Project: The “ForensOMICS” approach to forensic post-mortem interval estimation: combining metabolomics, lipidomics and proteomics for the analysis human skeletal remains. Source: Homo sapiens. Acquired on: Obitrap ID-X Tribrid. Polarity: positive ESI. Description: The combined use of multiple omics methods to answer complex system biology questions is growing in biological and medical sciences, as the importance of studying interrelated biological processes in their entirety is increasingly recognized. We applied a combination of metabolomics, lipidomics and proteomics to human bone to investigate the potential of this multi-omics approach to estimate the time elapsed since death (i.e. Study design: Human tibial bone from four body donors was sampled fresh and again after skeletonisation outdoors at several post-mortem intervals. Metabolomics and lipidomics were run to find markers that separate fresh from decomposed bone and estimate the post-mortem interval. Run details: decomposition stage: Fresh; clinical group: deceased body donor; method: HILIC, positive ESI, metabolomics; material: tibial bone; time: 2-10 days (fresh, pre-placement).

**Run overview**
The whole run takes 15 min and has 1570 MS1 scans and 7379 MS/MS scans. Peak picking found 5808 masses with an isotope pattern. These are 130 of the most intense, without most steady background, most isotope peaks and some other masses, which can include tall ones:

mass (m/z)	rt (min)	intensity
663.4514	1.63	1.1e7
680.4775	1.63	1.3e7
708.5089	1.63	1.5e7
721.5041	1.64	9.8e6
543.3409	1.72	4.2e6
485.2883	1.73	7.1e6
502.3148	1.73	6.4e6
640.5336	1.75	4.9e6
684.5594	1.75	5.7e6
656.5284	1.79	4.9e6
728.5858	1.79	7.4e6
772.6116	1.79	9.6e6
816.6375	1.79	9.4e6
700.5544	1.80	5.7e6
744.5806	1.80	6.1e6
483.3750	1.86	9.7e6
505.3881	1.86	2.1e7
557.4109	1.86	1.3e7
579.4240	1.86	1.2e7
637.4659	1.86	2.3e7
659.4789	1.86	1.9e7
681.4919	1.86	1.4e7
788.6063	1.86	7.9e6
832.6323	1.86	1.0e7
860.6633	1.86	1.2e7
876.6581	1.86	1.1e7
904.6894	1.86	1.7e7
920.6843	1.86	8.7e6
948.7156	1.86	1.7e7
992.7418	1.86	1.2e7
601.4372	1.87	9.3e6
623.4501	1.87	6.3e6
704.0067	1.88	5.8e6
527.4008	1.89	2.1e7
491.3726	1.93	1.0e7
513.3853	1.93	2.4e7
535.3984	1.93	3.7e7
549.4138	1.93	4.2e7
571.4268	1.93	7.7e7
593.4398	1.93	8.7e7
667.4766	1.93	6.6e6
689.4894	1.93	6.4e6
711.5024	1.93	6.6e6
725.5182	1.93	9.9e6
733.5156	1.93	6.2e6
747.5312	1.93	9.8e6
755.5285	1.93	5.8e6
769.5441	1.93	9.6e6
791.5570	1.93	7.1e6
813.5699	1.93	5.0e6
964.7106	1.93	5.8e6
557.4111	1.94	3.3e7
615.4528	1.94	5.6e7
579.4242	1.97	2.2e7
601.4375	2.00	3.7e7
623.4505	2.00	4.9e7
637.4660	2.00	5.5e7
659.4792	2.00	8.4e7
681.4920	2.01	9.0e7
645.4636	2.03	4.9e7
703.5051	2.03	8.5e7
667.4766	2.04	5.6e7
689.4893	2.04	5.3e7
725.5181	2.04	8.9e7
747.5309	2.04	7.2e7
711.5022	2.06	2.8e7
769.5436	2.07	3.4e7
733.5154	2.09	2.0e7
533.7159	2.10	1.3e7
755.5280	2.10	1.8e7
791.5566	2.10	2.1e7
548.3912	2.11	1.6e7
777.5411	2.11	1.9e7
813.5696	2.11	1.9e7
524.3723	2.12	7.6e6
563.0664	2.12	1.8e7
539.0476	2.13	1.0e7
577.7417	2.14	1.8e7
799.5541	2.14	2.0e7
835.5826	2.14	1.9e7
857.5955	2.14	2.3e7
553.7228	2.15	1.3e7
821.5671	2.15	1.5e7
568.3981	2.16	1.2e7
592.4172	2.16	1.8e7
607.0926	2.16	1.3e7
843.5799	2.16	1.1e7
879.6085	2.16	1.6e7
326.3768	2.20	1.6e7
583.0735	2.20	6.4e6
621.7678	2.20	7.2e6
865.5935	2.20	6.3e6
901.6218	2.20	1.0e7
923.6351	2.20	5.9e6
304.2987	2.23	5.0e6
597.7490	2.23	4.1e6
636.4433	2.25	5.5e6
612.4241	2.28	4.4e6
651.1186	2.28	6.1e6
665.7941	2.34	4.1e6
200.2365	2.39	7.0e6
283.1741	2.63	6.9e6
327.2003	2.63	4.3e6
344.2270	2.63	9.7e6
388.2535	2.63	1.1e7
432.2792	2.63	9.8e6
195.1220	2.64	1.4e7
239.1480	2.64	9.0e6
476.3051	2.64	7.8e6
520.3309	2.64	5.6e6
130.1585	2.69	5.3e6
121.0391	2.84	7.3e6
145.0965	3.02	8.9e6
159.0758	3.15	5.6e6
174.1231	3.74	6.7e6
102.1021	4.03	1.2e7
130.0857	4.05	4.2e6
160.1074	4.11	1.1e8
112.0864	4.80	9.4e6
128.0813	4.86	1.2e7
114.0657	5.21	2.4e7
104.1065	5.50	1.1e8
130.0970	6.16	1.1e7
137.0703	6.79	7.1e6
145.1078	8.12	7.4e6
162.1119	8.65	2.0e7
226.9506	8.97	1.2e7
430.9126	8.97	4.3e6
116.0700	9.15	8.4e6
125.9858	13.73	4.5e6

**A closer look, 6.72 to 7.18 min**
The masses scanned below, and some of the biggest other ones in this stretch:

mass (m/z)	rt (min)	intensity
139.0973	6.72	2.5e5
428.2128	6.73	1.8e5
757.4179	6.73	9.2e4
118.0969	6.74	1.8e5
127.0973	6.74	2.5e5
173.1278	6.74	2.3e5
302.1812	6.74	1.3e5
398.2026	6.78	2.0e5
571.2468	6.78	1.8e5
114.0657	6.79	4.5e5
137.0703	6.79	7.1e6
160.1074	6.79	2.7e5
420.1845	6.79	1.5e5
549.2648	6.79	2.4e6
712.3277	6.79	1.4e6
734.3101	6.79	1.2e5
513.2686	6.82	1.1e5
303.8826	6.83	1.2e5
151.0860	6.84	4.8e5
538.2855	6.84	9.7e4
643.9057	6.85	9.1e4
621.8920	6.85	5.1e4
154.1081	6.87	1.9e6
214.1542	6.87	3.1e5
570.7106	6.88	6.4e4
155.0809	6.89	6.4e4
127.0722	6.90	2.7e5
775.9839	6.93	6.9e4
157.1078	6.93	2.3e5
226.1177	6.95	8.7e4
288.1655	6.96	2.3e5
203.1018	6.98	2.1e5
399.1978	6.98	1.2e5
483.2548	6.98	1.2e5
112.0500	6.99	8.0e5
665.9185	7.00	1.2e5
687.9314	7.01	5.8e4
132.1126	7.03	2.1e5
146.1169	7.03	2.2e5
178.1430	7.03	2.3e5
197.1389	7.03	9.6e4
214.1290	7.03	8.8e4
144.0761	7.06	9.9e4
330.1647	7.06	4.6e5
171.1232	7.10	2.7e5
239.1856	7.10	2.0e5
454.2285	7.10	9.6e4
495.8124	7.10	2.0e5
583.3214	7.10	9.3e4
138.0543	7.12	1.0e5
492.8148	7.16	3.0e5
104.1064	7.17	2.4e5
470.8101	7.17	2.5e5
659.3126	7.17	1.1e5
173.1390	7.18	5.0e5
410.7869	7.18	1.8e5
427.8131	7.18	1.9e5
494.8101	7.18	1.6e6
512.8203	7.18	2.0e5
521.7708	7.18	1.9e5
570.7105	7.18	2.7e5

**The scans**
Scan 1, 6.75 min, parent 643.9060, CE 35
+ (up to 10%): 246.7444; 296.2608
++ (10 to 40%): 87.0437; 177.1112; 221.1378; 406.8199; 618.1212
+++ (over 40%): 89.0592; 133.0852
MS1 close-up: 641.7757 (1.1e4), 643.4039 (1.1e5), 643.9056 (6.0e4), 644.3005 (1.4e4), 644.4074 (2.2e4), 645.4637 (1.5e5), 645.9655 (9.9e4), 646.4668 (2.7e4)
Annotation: Formula: undetermined. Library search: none. The spectrum may be mixed.

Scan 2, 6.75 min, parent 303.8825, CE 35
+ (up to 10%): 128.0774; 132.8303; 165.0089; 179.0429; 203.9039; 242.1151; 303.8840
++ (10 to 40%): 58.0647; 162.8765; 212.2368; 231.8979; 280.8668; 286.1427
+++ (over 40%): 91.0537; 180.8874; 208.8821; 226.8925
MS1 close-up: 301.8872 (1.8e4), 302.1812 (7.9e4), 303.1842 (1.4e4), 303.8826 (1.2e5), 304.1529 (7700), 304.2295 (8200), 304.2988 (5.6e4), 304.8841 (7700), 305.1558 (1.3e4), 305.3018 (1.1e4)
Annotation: Likely inorganic or metal-containing ion.

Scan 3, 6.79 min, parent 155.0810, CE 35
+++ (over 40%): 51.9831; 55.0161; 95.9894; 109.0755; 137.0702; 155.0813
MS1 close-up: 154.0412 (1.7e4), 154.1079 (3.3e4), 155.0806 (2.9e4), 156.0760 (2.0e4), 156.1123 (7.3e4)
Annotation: Ion C7H11N2O2+, likely [M+H]+ of C7H10N2O2; structure open.
Peaks:
  109.0755 = C6H9N2+
  137.0702 = C7H9N2O+
  155.0813 = C7H11N2O2+ precursor
Chance of each structure for C7H10N2O2 [M+H]+:
  0.30 3-(1H-imidazol-4-yl)-2-methylpropanoic acid, CC(Cc1c[nH]cn1)C(=O)O
  0.03 2-cyclopropyl-1,3-dihydropyrazole-5-carboxylic acid, O=C(O)C1=CCN(C2CC2)N1
  0.67 something else

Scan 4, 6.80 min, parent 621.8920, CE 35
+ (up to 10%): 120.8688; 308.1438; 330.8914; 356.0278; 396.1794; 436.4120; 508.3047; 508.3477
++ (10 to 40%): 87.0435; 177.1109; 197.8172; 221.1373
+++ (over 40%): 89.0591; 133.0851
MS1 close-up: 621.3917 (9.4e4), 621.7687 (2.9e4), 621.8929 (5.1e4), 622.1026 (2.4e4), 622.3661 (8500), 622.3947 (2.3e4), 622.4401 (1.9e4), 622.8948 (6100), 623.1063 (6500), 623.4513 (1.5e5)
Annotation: Formula: undetermined. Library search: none. The spectrum may be mixed.

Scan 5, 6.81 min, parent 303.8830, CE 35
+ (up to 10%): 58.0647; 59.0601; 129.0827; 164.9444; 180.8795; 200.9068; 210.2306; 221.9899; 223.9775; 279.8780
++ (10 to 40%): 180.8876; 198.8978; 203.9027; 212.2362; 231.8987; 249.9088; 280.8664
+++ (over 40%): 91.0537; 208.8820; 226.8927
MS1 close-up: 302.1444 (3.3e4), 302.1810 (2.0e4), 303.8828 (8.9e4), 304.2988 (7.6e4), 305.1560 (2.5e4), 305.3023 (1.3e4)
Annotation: Likely inorganic or metal-containing ion.

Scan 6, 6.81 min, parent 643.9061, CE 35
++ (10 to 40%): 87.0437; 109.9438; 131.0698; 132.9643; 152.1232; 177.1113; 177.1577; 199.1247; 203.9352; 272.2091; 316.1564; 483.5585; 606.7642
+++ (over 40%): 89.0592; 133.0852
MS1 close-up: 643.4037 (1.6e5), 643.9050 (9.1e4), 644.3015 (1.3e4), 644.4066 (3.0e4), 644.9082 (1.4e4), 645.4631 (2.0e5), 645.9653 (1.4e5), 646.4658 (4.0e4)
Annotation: Formula: undetermined. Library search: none. The spectrum may be mixed.

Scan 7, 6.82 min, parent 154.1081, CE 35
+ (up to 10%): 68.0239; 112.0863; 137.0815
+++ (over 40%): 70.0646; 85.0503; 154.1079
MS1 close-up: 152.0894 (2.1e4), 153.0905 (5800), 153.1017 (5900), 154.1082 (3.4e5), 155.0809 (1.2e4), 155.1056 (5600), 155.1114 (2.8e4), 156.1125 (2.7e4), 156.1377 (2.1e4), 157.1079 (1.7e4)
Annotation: Ion C6H12N5+, likely [M+H]+ of C6H11N5; structure open.
Peaks:
  70.0646 = C4H8N+
  112.0863 = C5H10N3+
  137.0815 = C6H9N4+
  154.1079 = C6H12N5+ precursor
Chance of each structure for C6H11N5 [M+H]+:
  0.06 6-propyl-1,3,5-triazine-2,4-diamine, CCCc1nc(N)nc(N)n1
  0.05 6-propan-2-yl-1,3,5-triazine-2,4-diamine, CC(C)c1nc(N)nc(N)n1
  0.89 something else

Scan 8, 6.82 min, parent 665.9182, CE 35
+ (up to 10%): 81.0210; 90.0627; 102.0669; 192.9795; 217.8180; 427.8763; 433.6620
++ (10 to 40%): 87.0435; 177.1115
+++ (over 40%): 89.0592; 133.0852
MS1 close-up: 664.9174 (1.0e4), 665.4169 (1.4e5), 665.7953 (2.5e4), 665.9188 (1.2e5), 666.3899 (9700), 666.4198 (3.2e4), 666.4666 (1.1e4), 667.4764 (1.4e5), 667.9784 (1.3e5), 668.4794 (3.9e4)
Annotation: Formula: undetermined. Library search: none. The spectrum may be mixed.

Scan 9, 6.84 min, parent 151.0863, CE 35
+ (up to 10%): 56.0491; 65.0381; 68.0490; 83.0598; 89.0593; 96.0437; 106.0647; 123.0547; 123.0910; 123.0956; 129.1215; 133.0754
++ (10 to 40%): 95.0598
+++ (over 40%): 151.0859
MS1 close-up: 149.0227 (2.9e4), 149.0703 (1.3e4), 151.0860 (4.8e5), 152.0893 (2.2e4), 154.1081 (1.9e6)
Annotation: Ion C8H11N2O+, likely [M+H]+ of C8H10N2O; structure open.
Peaks:
  56.0491 = C3H6N+
  65.0381 = C5H5+
  68.0490 = C4H6N+
  83.0598 = C4H7N2+
  95.0598 = C5H7N2+
  96.0437 = C5H6NO+
  106.0647 = C7H8N+
  123.0547 = C6H7N2O+
  123.0910 = C7H11N2+
  133.0754 = C8H9N2+
  151.0859 = C8H11N2O+ precursor
Chance of each structure for C8H10N2O [M+H]+:
  0.13 7,8-Dihydro-3-methylpyrrolo[1,2-a]pyrimidin-2(6H)-one, Cc1cn2c(nc1=O)CCC2
  0.87 something else

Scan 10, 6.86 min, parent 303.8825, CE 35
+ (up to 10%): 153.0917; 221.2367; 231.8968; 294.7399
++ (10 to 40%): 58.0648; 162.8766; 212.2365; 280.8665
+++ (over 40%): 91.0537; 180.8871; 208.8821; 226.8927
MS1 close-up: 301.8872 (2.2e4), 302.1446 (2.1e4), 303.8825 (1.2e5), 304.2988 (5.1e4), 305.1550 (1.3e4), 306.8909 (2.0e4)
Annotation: Likely inorganic or metal-containing ion.

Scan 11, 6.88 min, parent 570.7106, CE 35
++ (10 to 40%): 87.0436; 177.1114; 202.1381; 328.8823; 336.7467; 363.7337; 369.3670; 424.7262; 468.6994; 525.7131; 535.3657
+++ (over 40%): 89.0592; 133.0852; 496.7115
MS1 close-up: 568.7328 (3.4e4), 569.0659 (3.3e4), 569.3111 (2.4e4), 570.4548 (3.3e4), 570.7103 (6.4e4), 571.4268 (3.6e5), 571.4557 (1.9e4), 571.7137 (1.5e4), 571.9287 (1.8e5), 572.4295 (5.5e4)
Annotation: Likely inorganic or metal-containing ion. This scan alone may not settle the call.

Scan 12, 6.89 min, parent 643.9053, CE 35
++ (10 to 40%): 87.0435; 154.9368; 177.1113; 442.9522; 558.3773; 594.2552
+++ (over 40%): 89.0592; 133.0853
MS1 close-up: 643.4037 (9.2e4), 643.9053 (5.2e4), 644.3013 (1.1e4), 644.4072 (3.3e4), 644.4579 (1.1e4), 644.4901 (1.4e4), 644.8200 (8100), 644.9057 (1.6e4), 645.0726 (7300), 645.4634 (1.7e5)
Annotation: Formula: undetermined. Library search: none. The spectrum may be mixed.

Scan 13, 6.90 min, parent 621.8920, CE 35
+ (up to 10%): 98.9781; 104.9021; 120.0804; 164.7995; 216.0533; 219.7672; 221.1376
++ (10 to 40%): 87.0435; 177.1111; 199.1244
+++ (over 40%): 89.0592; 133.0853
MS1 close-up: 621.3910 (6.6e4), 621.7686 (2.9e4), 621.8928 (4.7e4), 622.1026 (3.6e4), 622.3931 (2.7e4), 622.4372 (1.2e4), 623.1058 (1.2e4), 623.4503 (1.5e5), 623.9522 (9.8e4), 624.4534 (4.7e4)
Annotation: Formula: undetermined. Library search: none. The spectrum may be mixed.

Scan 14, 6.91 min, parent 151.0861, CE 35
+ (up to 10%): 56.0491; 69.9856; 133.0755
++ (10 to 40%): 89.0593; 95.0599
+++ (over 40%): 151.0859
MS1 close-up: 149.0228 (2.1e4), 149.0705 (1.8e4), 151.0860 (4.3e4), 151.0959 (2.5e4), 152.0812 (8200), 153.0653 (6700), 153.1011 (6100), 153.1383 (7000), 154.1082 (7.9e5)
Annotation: Ion C8H11N2O+, likely [M+H]+ of C8H10N2O; structure open.
Peaks:
  56.0491 = C3H6N+
  95.0599 = C5H7N2+
  133.0755 = C8H9N2+
  151.0859 = C8H11N2O+ precursor
Chance of each structure for C8H10N2O [M+H]+:
  0.17 3-hydroxy-2H,3H,4H-pyrido[1,2-a]pyrimidin-1-ium, OC1CN=C2C=CC=CN2C1
  0.10 Cc1cncc(C2OC2C)n1 (in silico)
  0.03 Cc1cnc(C2OC2C)cn1 (in silico)
  0.70 something else

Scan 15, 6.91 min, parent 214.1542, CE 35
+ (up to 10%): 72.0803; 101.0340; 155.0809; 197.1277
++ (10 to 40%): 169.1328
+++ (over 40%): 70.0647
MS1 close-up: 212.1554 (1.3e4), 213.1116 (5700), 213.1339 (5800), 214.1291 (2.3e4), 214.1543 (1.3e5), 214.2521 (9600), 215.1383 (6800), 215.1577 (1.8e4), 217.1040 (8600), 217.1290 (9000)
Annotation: Ion C10H20N3O2+, likely [M+H]+ of C10H19N3O2; structure open. Likely class: Carboxylic acids and derivatives.
Peaks:
  70.0647 = C4H8N+
  101.0340 = C3H5N2O2+
  155.0809 = C7H11N2O2+
  169.1328 = C9H17N2O+

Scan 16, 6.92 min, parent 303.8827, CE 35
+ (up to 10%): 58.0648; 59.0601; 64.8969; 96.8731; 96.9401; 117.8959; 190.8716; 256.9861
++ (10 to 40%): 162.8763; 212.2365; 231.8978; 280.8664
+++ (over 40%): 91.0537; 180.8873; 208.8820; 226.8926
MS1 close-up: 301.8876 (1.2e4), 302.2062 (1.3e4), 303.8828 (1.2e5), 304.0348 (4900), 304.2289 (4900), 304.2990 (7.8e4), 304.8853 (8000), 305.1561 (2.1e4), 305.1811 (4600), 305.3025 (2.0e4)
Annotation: Likely inorganic or metal-containing ion.

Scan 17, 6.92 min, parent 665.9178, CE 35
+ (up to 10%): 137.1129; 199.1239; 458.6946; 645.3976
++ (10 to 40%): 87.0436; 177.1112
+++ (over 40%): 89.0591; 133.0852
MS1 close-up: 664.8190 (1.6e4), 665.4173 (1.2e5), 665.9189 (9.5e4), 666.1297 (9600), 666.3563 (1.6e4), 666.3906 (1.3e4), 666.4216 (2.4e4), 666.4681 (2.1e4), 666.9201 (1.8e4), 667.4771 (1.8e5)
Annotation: Formula: undetermined. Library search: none. The spectrum may be mixed.

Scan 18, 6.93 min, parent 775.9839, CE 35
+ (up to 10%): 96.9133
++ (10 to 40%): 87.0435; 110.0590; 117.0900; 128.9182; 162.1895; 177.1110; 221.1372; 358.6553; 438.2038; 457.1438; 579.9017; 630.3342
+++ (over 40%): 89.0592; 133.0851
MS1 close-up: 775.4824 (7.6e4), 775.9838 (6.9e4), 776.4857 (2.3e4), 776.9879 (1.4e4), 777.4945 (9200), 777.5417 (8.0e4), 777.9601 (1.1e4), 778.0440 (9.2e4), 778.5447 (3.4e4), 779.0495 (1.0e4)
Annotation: Formula: undetermined. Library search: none. The spectrum may be mixed.

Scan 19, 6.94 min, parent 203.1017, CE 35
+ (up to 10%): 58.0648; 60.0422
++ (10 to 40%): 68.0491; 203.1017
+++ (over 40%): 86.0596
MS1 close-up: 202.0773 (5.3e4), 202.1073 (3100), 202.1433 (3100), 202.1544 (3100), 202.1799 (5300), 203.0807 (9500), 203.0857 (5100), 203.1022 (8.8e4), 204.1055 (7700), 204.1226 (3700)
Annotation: [M+H]+ of C8H14N2O4; a weak lead is Hydroxyprolyl-Alanine, CC(NC(=O)C1CC(O)CN1)C(=O)O or something close to it. Likely class: Carboxylic acids and derivatives.
Peaks:
  68.0491 = C4H6N+
  86.0596 = C4H8NO+
  203.1017 = C8H15N2O4+ precursor

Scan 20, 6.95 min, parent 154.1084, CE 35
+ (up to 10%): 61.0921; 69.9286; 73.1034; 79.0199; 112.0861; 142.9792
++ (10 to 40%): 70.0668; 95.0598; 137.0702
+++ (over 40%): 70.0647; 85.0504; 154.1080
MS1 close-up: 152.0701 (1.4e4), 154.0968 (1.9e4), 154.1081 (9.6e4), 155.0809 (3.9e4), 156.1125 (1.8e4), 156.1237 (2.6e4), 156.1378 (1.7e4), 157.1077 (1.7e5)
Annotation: Ion C6H12N5+, likely [M+H]+ of C6H11N5; structure open.
Peaks:
  70.0647 = C4H8N+
  95.0598 = C5H7N2+
  112.0861 = C5H10N3+
  154.1080 = C6H12N5+ precursor
Chance of each structure for C6H11N5 [M+H]+:
  0.05 6-propyl-1,3,5-triazine-2,4-diamine, CCCc1nc(N)nc(N)n1
  0.05 6-propan-2-yl-1,3,5-triazine-2,4-diamine, CC(C)c1nc(N)nc(N)n1
  0.90 something else

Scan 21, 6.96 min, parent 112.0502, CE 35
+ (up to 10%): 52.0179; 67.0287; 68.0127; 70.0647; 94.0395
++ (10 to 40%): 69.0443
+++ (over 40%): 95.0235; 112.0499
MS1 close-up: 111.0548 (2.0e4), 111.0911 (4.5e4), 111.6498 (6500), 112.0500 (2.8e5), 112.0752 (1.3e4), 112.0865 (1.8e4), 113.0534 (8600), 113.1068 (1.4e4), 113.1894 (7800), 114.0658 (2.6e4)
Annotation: Cytosine, C4H5N3O, [M+H]+, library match (level 2). SMILES O=c1nccc(N)[nH]1. (Organoheterocyclic compounds > Diazines).
Peaks:
  67.0287 = C3H3N2+
  68.0127 = C3H2NO+
  69.0443 = C3H5N2+
  94.0395 = C4H4N3+
  95.0235 = C4H3N2O+
  112.0499 = C4H6N3O+ precursor

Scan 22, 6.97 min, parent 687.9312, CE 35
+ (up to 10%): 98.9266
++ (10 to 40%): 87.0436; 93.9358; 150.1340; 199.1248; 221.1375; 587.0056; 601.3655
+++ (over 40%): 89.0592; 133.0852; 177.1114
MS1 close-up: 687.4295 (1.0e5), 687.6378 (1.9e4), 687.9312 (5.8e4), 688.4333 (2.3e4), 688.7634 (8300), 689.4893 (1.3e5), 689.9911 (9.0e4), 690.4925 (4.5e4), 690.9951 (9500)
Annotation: Formula: undetermined. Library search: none. The spectrum may be mixed.

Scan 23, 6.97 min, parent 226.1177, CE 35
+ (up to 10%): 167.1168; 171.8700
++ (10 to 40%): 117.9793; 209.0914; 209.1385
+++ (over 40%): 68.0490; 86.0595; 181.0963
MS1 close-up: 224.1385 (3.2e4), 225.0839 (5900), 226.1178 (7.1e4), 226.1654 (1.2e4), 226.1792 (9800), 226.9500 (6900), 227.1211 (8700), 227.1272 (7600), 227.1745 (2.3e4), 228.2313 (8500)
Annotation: Ion C10H16N3O3+, likely [M+H]+ of C10H15N3O3; structure open. Likely class: Carboxylic acids and derivatives.
Peaks:
  68.0490 = C4H6N+
  86.0595 = C4H8NO+
  167.1168 = C9H15N2O+
  181.0963 = C9H13N2O2+
  209.0914 = C10H13N2O3+

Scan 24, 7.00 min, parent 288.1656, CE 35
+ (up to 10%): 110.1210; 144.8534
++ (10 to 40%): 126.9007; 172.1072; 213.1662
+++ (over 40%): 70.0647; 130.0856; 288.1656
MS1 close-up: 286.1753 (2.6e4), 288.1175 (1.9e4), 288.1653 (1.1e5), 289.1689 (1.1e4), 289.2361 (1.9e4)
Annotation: Ion C11H22N5O4+, likely [M+H]+ of C11H21N5O4; structure open. Likely class: Carboxylic acids and derivatives.
Peaks:
  70.0647 = C4H8N+
  130.0856 = C6H12NO2+
  172.1072 = C7H14N3O2+
  288.1656 = C11H22N5O4+ precursor

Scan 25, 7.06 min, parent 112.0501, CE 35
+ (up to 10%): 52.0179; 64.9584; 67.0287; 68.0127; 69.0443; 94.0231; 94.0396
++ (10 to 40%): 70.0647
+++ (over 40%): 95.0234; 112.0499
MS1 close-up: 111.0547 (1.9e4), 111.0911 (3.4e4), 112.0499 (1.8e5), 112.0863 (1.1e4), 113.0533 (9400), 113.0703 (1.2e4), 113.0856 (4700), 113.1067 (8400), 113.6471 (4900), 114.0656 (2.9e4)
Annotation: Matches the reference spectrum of Cytosine. Formula C4H5N3O, ion [M+H]+, structure Nc1ccnc(=O)[nH]1. Belongs to Diazines.
Peaks:
  52.0179 = C3H2N+
  67.0287 = C3H3N2+
  68.0127 = C3H2NO+
  69.0443 = C3H5N2+
  94.0396 = C4H4N3+
  95.0234 = C4H3N2O+
  112.0499 = C4H6N3O+ precursor

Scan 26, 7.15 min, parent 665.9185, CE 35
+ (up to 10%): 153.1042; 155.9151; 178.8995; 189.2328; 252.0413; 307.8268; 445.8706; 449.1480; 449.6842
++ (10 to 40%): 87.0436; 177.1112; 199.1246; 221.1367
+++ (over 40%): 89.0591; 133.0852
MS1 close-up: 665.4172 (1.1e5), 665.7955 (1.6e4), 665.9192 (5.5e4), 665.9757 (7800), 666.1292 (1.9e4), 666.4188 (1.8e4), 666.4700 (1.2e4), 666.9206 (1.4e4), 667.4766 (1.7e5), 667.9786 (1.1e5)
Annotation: Formula: undetermined. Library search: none. The spectrum may be mixed.

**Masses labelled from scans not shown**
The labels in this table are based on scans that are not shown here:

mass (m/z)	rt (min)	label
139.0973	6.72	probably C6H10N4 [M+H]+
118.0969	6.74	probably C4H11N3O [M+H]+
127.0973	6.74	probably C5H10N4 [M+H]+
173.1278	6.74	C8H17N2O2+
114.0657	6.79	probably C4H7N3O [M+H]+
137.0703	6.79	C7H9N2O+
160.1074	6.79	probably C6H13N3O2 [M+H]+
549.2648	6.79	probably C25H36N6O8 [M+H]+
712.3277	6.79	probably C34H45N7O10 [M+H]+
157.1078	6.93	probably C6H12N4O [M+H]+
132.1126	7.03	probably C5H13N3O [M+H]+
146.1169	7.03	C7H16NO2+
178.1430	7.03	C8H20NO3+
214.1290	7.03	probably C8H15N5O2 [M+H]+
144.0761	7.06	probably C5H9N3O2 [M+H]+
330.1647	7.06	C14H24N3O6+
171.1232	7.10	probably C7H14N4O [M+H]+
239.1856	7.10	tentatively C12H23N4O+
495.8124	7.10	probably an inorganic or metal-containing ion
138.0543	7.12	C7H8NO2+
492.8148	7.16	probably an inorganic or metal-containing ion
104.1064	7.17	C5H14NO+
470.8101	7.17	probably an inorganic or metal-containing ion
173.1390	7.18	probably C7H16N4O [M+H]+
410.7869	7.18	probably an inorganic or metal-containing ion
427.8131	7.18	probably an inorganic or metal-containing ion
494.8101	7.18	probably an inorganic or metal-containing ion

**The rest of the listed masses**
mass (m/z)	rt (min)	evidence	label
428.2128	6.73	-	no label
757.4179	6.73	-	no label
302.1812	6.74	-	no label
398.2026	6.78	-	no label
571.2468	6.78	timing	probably [M+Na]+ of the molecule that gives 549.2648 (C25H36N6O8)
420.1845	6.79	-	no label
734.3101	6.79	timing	probably [M+Na]+ of the molecule that gives 712.3277 (C34H45N7O10)
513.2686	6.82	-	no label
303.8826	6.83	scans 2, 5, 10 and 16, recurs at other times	probably an inorganic or metal-containing ion (perhaps background, or a peak's tail)
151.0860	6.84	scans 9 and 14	probably C8H10N2O [M+H]+
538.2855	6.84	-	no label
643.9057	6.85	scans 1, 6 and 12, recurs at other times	no label (perhaps background, or a peak's tail)
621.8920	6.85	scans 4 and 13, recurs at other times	no label (perhaps background, or a peak's tail)
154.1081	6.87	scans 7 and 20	probably C6H11N5 [M+H]+
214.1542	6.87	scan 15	probably C10H19N3O2 [M+H]+
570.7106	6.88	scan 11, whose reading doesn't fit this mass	no label
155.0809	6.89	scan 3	probably C7H10N2O2 [M+H]+
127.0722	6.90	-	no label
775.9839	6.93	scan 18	no label
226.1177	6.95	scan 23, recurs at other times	probably C10H15N3O3 [M+H]+ (perhaps background, or a peak's tail)
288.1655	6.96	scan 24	probably C11H21N5O4 [M+H]+
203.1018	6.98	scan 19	tentatively Hydroxyprolyl-Alanine or an isomer, C8H14N2O4 [M+H]+
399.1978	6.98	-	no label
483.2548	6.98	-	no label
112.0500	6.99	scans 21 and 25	putatively Cytosine, C4H5N3O [M+H]+
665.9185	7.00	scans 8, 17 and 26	no label
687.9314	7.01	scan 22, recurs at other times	no label (perhaps background, or a peak's tail)
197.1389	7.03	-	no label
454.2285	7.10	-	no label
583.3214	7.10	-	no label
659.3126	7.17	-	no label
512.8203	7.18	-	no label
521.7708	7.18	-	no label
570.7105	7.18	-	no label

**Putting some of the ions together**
- At 6.79 min, 2 masses probably come from one molecule, C25H36N6O8: 549.2648 [M+H]+ and 571.2468 [M+Na]+.
- At 6.79 min, 2 masses probably come from one molecule, C34H45N7O10: 712.3277 [M+H]+ and 734.3101 [M+Na]+.